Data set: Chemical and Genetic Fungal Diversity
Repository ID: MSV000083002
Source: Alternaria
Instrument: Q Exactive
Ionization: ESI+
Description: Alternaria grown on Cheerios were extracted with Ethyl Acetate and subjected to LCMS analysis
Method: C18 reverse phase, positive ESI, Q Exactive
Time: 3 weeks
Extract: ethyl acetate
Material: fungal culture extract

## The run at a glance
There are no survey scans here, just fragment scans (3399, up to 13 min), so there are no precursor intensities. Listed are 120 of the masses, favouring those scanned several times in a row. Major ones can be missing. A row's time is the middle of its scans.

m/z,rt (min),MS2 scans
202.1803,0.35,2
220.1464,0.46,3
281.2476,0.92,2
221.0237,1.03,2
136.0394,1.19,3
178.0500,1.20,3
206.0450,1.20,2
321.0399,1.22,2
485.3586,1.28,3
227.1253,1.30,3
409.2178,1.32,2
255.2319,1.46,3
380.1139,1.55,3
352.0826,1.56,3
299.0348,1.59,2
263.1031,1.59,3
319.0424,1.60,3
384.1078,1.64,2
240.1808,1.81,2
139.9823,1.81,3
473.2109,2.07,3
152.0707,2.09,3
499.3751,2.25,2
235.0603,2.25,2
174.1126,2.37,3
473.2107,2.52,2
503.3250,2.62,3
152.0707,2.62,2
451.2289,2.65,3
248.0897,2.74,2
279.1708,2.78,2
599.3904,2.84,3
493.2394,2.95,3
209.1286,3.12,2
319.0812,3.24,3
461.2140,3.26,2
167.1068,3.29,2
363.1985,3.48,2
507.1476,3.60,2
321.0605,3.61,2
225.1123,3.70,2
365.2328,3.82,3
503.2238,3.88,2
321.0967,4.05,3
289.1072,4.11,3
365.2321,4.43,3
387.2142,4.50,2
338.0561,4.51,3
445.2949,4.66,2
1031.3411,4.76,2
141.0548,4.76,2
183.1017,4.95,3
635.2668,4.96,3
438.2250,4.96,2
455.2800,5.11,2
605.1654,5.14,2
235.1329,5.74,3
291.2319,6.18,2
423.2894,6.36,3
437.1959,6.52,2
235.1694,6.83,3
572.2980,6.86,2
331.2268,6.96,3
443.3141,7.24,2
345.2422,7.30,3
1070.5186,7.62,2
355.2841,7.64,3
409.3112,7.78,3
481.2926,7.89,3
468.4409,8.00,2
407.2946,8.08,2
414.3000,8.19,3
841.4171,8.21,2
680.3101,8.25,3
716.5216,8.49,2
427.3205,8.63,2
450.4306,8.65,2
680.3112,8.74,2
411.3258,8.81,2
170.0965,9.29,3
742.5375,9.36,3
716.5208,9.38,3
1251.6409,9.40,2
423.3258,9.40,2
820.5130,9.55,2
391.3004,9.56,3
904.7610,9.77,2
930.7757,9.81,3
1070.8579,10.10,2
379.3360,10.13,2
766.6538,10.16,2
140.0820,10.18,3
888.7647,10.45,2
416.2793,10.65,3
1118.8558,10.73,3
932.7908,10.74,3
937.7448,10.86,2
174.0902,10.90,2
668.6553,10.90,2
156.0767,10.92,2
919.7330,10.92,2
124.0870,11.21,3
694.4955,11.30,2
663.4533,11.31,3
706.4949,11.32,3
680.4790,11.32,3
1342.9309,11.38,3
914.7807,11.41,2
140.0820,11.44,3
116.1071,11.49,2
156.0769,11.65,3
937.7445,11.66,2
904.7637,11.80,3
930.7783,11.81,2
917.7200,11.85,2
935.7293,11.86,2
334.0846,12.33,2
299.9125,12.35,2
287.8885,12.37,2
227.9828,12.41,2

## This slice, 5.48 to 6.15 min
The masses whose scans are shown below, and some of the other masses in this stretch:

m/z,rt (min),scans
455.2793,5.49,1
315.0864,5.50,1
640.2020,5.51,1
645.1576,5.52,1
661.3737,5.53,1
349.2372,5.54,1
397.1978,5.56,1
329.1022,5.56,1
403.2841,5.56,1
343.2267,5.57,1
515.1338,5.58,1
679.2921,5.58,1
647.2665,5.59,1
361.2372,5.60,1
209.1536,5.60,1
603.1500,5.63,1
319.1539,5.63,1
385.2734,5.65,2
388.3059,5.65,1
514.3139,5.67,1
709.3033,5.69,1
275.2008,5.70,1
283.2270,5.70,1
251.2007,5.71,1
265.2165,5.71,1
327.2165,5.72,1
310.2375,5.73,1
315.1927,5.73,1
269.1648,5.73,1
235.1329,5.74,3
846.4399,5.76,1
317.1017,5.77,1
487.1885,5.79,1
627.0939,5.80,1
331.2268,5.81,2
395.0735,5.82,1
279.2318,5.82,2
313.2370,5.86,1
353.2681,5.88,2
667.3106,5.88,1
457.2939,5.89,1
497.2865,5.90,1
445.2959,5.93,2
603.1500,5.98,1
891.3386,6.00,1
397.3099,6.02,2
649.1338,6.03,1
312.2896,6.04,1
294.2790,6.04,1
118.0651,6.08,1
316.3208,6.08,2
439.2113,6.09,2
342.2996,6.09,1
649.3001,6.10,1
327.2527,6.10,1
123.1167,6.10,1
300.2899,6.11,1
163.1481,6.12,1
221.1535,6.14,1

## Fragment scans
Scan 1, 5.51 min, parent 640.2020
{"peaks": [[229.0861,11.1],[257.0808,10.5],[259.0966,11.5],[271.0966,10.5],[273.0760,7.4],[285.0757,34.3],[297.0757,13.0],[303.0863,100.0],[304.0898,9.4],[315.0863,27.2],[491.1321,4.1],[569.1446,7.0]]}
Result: Ion C32H34NO13+, likely [M+NH4]+ of C32H30O13; structure open. (p = 0.98).
Fragment ions:
  m/z 229.0861 C14H13O3+
  m/z 257.0808 C15H13O4+
  m/z 259.0966 C15H15O4+
  m/z 271.0966 C16H15O4+
  m/z 273.0760 C15H13O5+
  m/z 285.0757 C16H13O5+
  m/z 297.0757 C17H13O5+
  m/z 303.0863 C16H15O6+
  m/z 315.0863 C17H15O6+
  m/z 569.1446 C32H25O10+

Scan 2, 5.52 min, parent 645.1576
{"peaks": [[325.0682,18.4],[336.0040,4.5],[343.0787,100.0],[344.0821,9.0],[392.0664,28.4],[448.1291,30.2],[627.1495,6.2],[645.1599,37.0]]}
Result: Elutes with scan 1, and the two masses fit one molecule, C32H30O13, as [M+NH4]+ there and [M+Na]+ here. That would make the ion C32H30NaO13+.
Fragment ions:
  m/z 325.0682 C16H14NaO6+
  m/z 343.0787 C16H16NaO7+
  m/z 392.0664 C23H13NaO5+•
  m/z 448.1291 C27H21NaO5+•
  m/z 645.1599 precursor

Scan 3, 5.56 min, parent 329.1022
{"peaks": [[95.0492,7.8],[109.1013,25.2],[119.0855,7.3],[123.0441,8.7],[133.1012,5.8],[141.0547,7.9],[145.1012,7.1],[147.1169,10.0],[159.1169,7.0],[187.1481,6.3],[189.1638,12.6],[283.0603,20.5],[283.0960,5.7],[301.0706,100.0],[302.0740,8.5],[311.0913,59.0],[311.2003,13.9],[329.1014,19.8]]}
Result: Ion formula C18H17O6+; adduct and structure open. (p = 0.98).
Fragment ions:
  m/z 95.0492 C6H7O+
  m/z 119.0855 C9H11+
  m/z 123.0441 C7H7O2+
  m/z 133.1012 C10H13+ (C8H4O6 lost)
  m/z 141.0547 C7H9O3+ (C11H8O3 lost)
  m/z 145.1012 C11H13+ (C7H4O6 lost)
  m/z 283.0603 C16H11O5+ (C2H6O lost)
  m/z 283.0960 C17H15O4+ (CH2O2 lost)
  m/z 301.0706 C16H13O6+ (C2H4 lost)
  m/z 311.0913 C18H15O5+ (H2O lost)
  m/z 329.1014 precursor

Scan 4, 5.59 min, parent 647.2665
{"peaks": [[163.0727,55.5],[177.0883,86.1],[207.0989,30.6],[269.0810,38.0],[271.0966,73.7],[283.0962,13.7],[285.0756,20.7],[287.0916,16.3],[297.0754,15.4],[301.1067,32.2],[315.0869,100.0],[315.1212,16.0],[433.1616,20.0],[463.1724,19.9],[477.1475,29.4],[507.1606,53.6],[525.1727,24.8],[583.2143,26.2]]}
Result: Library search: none. No formula scored well.

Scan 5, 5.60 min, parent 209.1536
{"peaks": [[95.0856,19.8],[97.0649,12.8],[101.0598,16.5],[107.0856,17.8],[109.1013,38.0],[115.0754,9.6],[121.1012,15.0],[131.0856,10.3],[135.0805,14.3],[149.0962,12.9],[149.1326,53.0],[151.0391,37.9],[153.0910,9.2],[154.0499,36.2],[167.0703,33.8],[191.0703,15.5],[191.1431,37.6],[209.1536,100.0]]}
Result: Ion C13H21O2+, likely [M+H]+ of C13H20O2; structure open. (p = 0.84).
Fragment ions:
  m/z 95.0856 C7H11+ (C6H10O2 lost)
  m/z 97.0649 C6H9O+ (C7H12O lost)
  m/z 101.0598 C5H9O2+ (C8H12 lost)
  m/z 107.0856 C8H11+ (C5H10O2 lost)
  m/z 109.1013 C8H13+ (C5H8O2 lost)
  m/z 115.0754 C6H11O2+ (C7H10 lost)
  m/z 121.1012 C9H13+ (C4H8O2 lost)
  m/z 131.0856 C10H11+
  m/z 135.0805 C9H11O+ (C4H10O lost)
  m/z 149.0962 C10H13O+ (C3H8O lost)
  m/z 149.1326 C11H17+ (C2H4O2 lost)
  m/z 153.0910 C9H13O2+ (C4H8 lost)
  m/z 191.1431 C13H19O+ (H2O lost)
  m/z 209.1536 precursor

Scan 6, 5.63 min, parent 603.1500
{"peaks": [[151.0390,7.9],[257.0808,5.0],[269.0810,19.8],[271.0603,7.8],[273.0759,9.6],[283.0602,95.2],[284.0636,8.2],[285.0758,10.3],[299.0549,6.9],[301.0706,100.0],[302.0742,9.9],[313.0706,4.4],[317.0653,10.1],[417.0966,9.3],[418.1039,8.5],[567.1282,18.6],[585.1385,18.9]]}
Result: Ion formula C32H27O12+; adduct and structure open. (p = 0.98).
Fragment ions:
  m/z 151.0390 C8H7O3+
  m/z 257.0808 C15H13O4+
  m/z 269.0810 C16H13O4+
  m/z 271.0603 C15H11O5+
  m/z 273.0759 C15H13O5+
  m/z 283.0602 C16H11O5+
  m/z 285.0758 C16H13O5+
  m/z 299.0549 C16H11O6+
  m/z 301.0706 C16H13O6+
  m/z 313.0706 C17H13O6+
  m/z 317.0653 C16H13O7+
  m/z 417.0966 C24H17O7+ (C8H10O5 lost)
  m/z 567.1282 C32H23O10+ (2 H2O lost)
  m/z 585.1385 C32H25O11+ (H2O lost)

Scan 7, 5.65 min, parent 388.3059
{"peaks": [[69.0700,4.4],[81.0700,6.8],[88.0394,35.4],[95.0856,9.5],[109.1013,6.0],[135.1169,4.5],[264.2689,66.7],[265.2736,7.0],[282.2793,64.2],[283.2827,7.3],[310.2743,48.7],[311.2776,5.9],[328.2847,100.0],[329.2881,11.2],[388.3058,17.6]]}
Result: Ion C21H42NO5+, likely [M+H]+ of C21H41NO5; structure open. (p = 0.80).
Fragment ions:
  m/z 69.0700 C5H9+
  m/z 81.0700 C6H9+
  m/z 88.0394 C3H6NO2+
  m/z 95.0856 C7H11+
  m/z 109.1013 C8H13+
  m/z 135.1169 C10H15+
  m/z 264.2689 C18H34N+ (C3H8O5 lost)
  m/z 282.2793 C18H36NO+ (C3H6O4 lost)
  m/z 310.2743 C19H36NO2+ (C2H6O3 lost)
  m/z 328.2847 C19H38NO3+ (C2H4O2 lost)
  m/z 388.3058 precursor

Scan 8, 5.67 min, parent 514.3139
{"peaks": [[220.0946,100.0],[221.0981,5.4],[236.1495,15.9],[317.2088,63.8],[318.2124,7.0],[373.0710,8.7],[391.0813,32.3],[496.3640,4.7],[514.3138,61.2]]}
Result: Ion formula probably C28H45NNaO6+. Another ion of the same compound would help confirm this. (p = 0.79).
Fragment ions:
  m/z 220.0946 C10H15NNaO3+
  m/z 236.1495 C10H22NO5+
  m/z 317.2088 C18H30NaO3+ (C10H15NO3 lost)
  m/z 514.3138 precursor

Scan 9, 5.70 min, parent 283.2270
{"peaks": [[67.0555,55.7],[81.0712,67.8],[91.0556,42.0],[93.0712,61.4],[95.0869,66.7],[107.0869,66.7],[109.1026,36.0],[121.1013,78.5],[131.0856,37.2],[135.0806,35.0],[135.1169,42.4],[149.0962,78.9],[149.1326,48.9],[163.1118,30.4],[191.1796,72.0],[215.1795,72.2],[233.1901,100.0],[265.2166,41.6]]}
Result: Ion formula C17H31O3+; adduct and structure open. (p = 0.99).
Fragment ions:
  m/z 121.1013 C9H13+ (C8H18O3 lost)
  m/z 131.0856 C10H11+
  m/z 135.0806 C9H11O+
  m/z 135.1169 C10H15+ (C7H16O3 lost)
  m/z 149.0962 C10H13O+
  m/z 149.1326 C11H17+ (C6H14O3 lost)
  m/z 191.1796 C14H23+ (C3H8O3 lost)
  m/z 215.1795 C16H23+
  m/z 233.1901 C16H25O+
  m/z 265.2166 C17H29O2+ (H2O lost)

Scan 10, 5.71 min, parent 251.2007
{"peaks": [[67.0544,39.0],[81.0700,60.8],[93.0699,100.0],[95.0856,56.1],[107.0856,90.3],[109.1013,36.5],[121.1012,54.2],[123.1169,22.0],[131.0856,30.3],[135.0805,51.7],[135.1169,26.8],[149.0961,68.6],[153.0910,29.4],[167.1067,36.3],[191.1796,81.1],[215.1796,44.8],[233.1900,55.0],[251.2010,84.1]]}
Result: Ion C16H27O2+, likely [M+H]+ of C16H26O2; structure open. (p = 0.70). Likely class: Fatty Acyls.
Fragment ions:
  m/z 67.0544 C5H7+ (C11H20O2 lost)
  m/z 81.0700 C6H9+ (C10H18O2 lost)
  m/z 93.0699 C7H9+ (C9H18O2 lost)
  m/z 95.0856 C7H11+ (C9H16O2 lost)
  m/z 107.0856 C8H11+ (C8H16O2 lost)
  m/z 109.1013 C8H13+ (C8H14O2 lost)
  m/z 121.1012 C9H13+ (C7H14O2 lost)
  m/z 123.1169 C9H15+ (C7H12O2 lost)
  m/z 131.0856 C10H11+
  m/z 135.0805 C9H11O+ (C7H16O lost)
  m/z 135.1169 C10H15+ (C6H12O2 lost)
  m/z 149.0961 C10H13O+ (C6H14O lost)
  m/z 153.0910 C9H13O2+ (C7H14 lost)
  m/z 167.1067 C10H15O2+ (C6H12 lost)
  m/z 191.1796 C14H23+ (C2H4O2 lost)
  m/z 215.1796 C16H23+ (2 H2O lost)
  m/z 233.1900 C16H25O+ (H2O lost)
  m/z 251.2010 precursor

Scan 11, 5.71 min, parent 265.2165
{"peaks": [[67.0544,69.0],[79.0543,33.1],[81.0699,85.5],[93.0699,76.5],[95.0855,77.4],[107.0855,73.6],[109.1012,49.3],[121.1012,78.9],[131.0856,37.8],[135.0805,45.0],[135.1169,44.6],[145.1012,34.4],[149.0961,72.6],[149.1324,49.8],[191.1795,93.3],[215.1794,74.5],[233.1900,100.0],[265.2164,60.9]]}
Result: Ion formula C17H29O2+; adduct and structure open. (p = 1.00).
Fragment ions:
  m/z 67.0544 C5H7+ (C12H22O2 lost)
  m/z 79.0543 C6H7+ (C11H22O2 lost)
  m/z 81.0699 C6H9+ (C11H20O2 lost)
  m/z 93.0699 C7H9+ (C10H20O2 lost)
  m/z 95.0855 C7H11+ (C10H18O2 lost)
  m/z 107.0855 C8H11+ (C9H18O2 lost)
  m/z 109.1012 C8H13+ (C9H16O2 lost)
  m/z 121.1012 C9H13+ (C8H16O2 lost)
  m/z 131.0856 C10H11+
  m/z 135.0805 C9H11O+ (C8H18O lost)
  m/z 135.1169 C10H15+ (C7H14O2 lost)
  m/z 145.1012 C11H13+
  m/z 149.0961 C10H13O+ (C7H16O lost)
  m/z 149.1324 C11H17+ (C6H12O2 lost)
  m/z 191.1795 C14H23+ (C3H6O2 lost)
  m/z 215.1794 C16H23+
  m/z 233.1900 C16H25O+ (CH4O lost)
  m/z 265.2164 precursor

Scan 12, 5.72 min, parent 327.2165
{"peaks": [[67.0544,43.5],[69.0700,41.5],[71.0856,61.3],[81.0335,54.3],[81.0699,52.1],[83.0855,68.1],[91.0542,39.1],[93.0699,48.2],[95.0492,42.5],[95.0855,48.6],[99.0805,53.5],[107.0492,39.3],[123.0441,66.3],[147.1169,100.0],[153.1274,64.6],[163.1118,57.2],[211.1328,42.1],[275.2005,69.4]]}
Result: Ion formula probably C18H31O5+. (p = 0.81).
Fragment ions:
  m/z 67.0544 C5H7+
  m/z 69.0700 C5H9+
  m/z 71.0856 C5H11+
  m/z 81.0335 C5H5O+
  m/z 81.0699 C6H9+
  m/z 83.0855 C6H11+
  m/z 91.0542 C7H7+
  m/z 93.0699 C7H9+
  m/z 95.0492 C6H7O+
  m/z 95.0855 C7H11+
  m/z 99.0805 C6H11O+
  m/z 107.0492 C7H7O+
  m/z 123.0441 C7H7O2+
  m/z 147.1169 C11H15+ (C7H16O5 lost)
  m/z 153.1274 C10H17O+ (C8H14O4 lost)
  m/z 163.1118 C11H15O+ (C7H16O4 lost)
  m/z 211.1328 C12H19O3+ (C6H12O2 lost)

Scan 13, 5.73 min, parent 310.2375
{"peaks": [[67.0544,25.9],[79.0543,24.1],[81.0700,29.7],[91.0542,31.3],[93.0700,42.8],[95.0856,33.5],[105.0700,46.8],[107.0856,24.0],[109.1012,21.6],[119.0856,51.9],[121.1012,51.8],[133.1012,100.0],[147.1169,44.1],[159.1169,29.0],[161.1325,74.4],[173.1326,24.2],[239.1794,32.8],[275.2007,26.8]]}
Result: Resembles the [M+NH4]+ spectrum of Androsterone (CC12CCC3C(CCC4CC(O)CCC43C)C1CCC2=O, m/z 308.2584); the precursor differs by +O -CH2. So [M+NH4]+ of C18H28O3. The scaffold is a hypothesis.
Fragment ions:
  m/z 67.0544 C5H7+
  m/z 79.0543 C6H7+
  m/z 81.0700 C6H9+
  m/z 91.0542 C7H7+
  m/z 93.0700 C7H9+
  m/z 95.0856 C7H11+
  m/z 105.0700 C8H9+
  m/z 107.0856 C8H11+
  m/z 109.1012 C8H13+
  m/z 119.0856 C9H11+ (C9H21NO3 lost)
  m/z 121.1012 C9H13+ (C9H19NO3 lost)
  m/z 133.1012 C10H13+ (C8H19NO3 lost)
  m/z 147.1169 C11H15+ (C7H17NO3 lost)
  m/z 159.1169 C12H15+
  m/z 161.1325 C12H17+ (C6H15NO3 lost)

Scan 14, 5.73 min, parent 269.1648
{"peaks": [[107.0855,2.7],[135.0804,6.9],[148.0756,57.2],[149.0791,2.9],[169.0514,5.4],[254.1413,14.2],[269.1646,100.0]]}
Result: Level 3: C17H20N2O | [M+H]+ | Michler`s ketone or isomer | CN(C)c1ccc(C(=O)c2ccc(N(C)C)cc2)cc1. Belongs to Benzenoids > Benzene and substituted derivatives.
Fragment ions:
  m/z 148.0756 C9H10NO+ (C8H11N lost)
  m/z 254.1413 C16H18N2O+•
  m/z 269.1646 precursor

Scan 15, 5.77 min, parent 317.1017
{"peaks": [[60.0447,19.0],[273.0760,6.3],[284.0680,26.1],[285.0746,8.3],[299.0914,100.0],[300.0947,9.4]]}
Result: Ion C17H17O6+, likely [M+H]+ of C17H16O6; structure open. (p = 0.78).
Fragment ions:
  m/z 273.0760 C15H13O5+ (C2H4O lost)
  m/z 284.0680 C16H12O5+•
  m/z 299.0914 C17H15O5+ (H2O lost)

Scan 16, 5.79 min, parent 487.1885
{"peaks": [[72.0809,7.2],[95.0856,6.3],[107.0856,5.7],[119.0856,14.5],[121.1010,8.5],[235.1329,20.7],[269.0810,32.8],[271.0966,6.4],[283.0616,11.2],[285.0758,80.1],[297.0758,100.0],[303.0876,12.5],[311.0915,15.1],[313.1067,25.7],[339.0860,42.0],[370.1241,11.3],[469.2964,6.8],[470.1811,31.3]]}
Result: Ion formula probably C28H32KO5+. Another ion of the same compound would help confirm this. (p = 0.55).
Fragment ions:
  m/z 95.0856 C7H11+
  m/z 107.0856 C8H11+
  m/z 119.0856 C9H11+
  m/z 121.1010 C9H13+
  m/z 235.1329 C14H19O3+
  m/z 269.0810 C16H13O4+
  m/z 271.0966 C16H15O4+
  m/z 285.0758 C16H13O5+
  m/z 297.0758 C17H13O5+ (C11H19K lost)
  m/z 311.0915 C18H15O5+ (C10H17K lost)
  m/z 313.1067 C18H17O5+ (C10H15K lost)

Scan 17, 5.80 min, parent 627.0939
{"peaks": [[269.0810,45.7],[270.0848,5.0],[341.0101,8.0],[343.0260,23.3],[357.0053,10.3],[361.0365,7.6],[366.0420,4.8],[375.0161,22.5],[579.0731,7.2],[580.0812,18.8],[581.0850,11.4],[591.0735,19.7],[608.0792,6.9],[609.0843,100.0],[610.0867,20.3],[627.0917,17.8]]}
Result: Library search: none. No formula scored well. Losses from the precursor: H2O to 609.0843, 2 H2O to 591.0735.

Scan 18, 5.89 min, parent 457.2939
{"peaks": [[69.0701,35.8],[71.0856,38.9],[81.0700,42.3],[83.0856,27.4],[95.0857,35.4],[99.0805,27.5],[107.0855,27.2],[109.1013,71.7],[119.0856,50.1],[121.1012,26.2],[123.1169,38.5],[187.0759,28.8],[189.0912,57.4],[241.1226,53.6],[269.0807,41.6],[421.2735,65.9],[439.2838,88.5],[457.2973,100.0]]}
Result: Ion formula C28H41O5+; adduct and structure open. (p = 0.98).
Fragment ions:
  m/z 69.0701 C5H9+
  m/z 71.0856 C5H11+
  m/z 81.0700 C6H9+
  m/z 83.0856 C6H11+
  m/z 95.0857 C7H11+
  m/z 99.0805 C6H11O+
  m/z 107.0855 C8H11+
  m/z 109.1013 C8H13+
  m/z 119.0856 C9H11+
  m/z 121.1012 C9H13+
  m/z 123.1169 C9H15+
  m/z 187.0759 C12H11O2+
  m/z 189.0912 C12H13O2+
  m/z 241.1226 C16H17O2+
  m/z 421.2735 C28H37O3+ (2 H2O lost)
  m/z 439.2838 C28H39O4+ (H2O lost)
  m/z 457.2973 precursor

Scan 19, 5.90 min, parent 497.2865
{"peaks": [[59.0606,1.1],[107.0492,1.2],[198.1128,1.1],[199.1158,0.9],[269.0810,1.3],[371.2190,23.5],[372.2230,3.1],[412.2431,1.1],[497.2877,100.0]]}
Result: Ion C28H42NaO6+, likely [M+Na]+ of C28H42O6; structure open. (p = 0.94).
Fragment ions:
  m/z 107.0492 C7H7O+
  m/z 269.0810 C16H13O4+
  m/z 371.2190 C21H32NaO4+ (C7H10O2 lost)
  m/z 497.2877 precursor

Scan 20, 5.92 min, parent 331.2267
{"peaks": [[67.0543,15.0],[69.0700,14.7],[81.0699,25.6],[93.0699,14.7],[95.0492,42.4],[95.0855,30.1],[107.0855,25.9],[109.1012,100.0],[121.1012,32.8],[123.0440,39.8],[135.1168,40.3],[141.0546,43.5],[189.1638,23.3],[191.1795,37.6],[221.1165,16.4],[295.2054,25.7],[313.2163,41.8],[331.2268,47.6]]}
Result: Ion formula C21H31O3+; adduct and structure open. (p = 1.00). Likely class: Prenol lipids.
Fragment ions:
  m/z 67.0543 C5H7+
  m/z 69.0700 C5H9+
  m/z 81.0699 C6H9+
  m/z 93.0699 C7H9+
  m/z 95.0492 C6H7O+
  m/z 95.0855 C7H11+
  m/z 107.0855 C8H11+
  m/z 109.1012 C8H13+
  m/z 121.1012 C9H13+
  m/z 123.0440 C7H7O2+
  m/z 135.1168 C10H15+ (C11H16O3 lost)
  m/z 141.0546 C7H9O3+ (C14H22 lost)
  m/z 189.1638 C14H21+ (C7H10O3 lost)
  m/z 191.1795 C14H23+ (C7H8O3 lost)
  m/z 221.1165 C13H17O3+ (C8H14 lost)
  m/z 295.2054 C21H27O+ (2 H2O lost)
  m/z 313.2163 C21H29O2+ (H2O lost)
  m/z 331.2268 precursor

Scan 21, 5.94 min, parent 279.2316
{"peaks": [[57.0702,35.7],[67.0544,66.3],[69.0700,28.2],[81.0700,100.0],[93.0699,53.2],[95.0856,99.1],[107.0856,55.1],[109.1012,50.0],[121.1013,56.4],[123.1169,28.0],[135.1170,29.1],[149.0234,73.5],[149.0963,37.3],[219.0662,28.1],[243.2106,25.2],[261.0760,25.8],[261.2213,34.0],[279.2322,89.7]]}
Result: Ion formula C18H31O2+; adduct and structure open. (p = 1.00).
Fragment ions:
  m/z 57.0702 C4H9+
  m/z 67.0544 C5H7+
  m/z 69.0700 C5H9+
  m/z 81.0700 C6H9+ (C12H22O2 lost)
  m/z 93.0699 C7H9+ (C11H22O2 lost)
  m/z 95.0856 C7H11+ (C11H20O2 lost)
  m/z 107.0856 C8H11+ (C10H20O2 lost)
  m/z 109.1012 C8H13+ (C10H18O2 lost)
  m/z 121.1013 C9H13+ (C9H18O2 lost)
  m/z 123.1169 C9H15+ (C9H16O2 lost)
  m/z 135.1170 C10H15+ (C8H16O2 lost)
  m/z 149.0963 C10H13O+ (C8H18O lost)
  m/z 243.2106 C18H27+ (2 H2O lost)
  m/z 261.2213 C18H29O+ (H2O lost)
  m/z 279.2322 precursor

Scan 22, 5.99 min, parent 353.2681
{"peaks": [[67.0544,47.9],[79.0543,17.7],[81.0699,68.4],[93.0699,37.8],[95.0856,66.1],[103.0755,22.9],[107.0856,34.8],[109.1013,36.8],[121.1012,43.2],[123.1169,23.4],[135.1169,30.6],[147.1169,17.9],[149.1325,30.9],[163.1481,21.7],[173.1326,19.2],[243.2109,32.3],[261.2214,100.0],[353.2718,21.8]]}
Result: Lipid MG 18:3 (C21H36O4, [M+H]+); chains and positions are not fixed. (p = 0.93).
Fragment ions:
  m/z 67.0544 C5H7+
  m/z 79.0543 C6H7+
  m/z 81.0699 C6H9+
  m/z 93.0699 C7H9+
  m/z 95.0856 C7H11+
  m/z 103.0755 C5H11O2+
  m/z 107.0856 C8H11+
  m/z 109.1013 C8H13+
  m/z 121.1012 C9H13+
  m/z 123.1169 C9H15+
  m/z 135.1169 C10H15+
  m/z 147.1169 C11H15+
  m/z 149.1325 C11H17+
  m/z 163.1481 C12H19+ (C9H18O4 lost)
  m/z 173.1326 C13H17+
  m/z 243.2109 C18H27+
  m/z 261.2214 C18H29O+ (C3H8O3 lost)
  m/z 353.2718 precursor

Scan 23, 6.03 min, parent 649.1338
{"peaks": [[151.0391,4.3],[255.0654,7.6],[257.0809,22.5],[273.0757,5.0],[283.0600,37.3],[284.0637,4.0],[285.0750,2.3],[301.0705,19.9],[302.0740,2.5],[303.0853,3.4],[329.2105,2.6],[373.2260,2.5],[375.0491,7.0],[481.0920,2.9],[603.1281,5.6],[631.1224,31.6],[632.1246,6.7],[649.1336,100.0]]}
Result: Ion formula probably C36H25O12+. (p = 0.83).
Fragment ions:
  m/z 151.0391 C8H7O3+
  m/z 255.0654 C15H11O4+
  m/z 257.0809 C15H13O4+
  m/z 273.0757 C15H13O5+
  m/z 283.0600 C16H11O5+
  m/z 285.0750 C16H13O5+
  m/z 301.0705 C16H13O6+
  m/z 375.0491 C21H11O7+
  m/z 481.0920 C28H17O8+ (C8H8O4 lost)
  m/z 603.1281 C35H23O10+ (CH2O2 lost)
  m/z 631.1224 C36H23O11+ (H2O lost)
  m/z 649.1336 precursor

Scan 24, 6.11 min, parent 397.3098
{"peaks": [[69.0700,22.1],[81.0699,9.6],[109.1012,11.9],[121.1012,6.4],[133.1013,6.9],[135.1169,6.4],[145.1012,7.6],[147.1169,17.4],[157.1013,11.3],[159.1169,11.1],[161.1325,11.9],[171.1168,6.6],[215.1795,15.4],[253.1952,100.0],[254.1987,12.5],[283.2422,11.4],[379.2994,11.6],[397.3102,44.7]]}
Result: Ion formula C27H41O2+; adduct and structure open. (p = 1.00).
Fragment ions:
  m/z 69.0700 C5H9+
  m/z 81.0699 C6H9+
  m/z 109.1012 C8H13+
  m/z 121.1012 C9H13+
  m/z 133.1013 C10H13+
  m/z 135.1169 C10H15+
  m/z 145.1012 C11H13+
  m/z 147.1169 C11H15+
  m/z 157.1013 C12H13+
  m/z 159.1169 C12H15+
  m/z 161.1325 C12H17+
  m/z 171.1168 C13H15+
  m/z 215.1795 C16H23+ (C11H18O2 lost)
  m/z 253.1952 C19H25+ (C8H16O2 lost)
  m/z 283.2422 C21H31+ (C6H10O2 lost)
  m/z 379.2994 C27H39O+ (H2O lost)
  m/z 397.3102 precursor

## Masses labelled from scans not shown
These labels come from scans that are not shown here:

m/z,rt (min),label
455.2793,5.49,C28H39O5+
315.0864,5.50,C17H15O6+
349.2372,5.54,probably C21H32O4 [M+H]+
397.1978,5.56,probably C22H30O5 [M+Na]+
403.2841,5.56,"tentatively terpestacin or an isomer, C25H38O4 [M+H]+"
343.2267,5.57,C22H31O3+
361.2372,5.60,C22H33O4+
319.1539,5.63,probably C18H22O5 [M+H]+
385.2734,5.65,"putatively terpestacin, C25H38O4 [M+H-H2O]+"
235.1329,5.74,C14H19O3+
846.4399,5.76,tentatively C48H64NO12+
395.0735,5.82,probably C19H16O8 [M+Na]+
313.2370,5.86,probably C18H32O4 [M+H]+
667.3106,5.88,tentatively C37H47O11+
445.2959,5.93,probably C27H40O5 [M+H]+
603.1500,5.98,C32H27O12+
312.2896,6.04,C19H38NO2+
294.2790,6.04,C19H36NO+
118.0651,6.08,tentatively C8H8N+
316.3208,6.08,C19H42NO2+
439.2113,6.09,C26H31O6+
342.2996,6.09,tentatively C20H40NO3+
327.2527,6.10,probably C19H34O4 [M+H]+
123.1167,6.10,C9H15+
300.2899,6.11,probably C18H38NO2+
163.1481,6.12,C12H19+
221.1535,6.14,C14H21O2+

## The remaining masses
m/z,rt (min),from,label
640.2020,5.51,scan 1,probably C32H30O13 [M+NH4]+
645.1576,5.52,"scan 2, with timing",probably [M+Na]+ of the molecule that gives 640.2020 (C32H30O13)
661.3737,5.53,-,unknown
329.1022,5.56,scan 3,C18H17O6+
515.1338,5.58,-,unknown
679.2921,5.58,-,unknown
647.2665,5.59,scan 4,unknown
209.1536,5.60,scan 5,probably C13H20O2 [M+H]+
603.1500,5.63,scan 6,C32H27O12+
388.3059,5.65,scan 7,probably C21H41NO5 [M+H]+
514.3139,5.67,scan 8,tentatively C28H45NNaO6+
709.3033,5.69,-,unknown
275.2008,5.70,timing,probably [M+H-H2O]+ of the molecule that gives 310.2375 (C18H28O3)
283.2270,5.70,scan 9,C17H31O3+
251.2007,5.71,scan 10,probably C16H26O2 [M+H]+
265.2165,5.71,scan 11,C17H29O2+
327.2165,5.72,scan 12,tentatively C18H31O5+
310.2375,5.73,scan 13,probably C18H28O3 [M+NH4]+
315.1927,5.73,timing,probably [M+Na]+ of the molecule that gives 310.2375 (C18H28O3)
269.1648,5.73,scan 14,"tentatively Michler`s ketone or an isomer, C17H20N2O [M+H]+, usually a lab contaminant"
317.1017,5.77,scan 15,probably C17H16O6 [M+H]+
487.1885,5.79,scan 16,tentatively C28H32KO5+
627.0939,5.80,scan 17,unknown
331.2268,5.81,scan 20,C21H31O3+
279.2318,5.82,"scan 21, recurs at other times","C18H31O2+ (perhaps background, or a peak's tail)"
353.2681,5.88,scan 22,"MG 18:3, C21H36O4 [M+H]+"
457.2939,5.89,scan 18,C28H41O5+
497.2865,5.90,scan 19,probably C28H42O6 [M+Na]+
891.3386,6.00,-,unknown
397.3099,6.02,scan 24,C27H41O2+
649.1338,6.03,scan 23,tentatively C36H25O12+
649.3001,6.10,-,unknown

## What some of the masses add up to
- At 5.51 min, 2 masses probably come from one molecule, C32H30O13: 640.2020 [M+NH4]+ and 645.1576 [M+Na]+.
- At 5.73 min, 3 masses probably come from one molecule, C18H28O3: 310.2375 [M+NH4]+, 315.1927 [M+Na]+ and 275.2008 [M+H-H2O]+.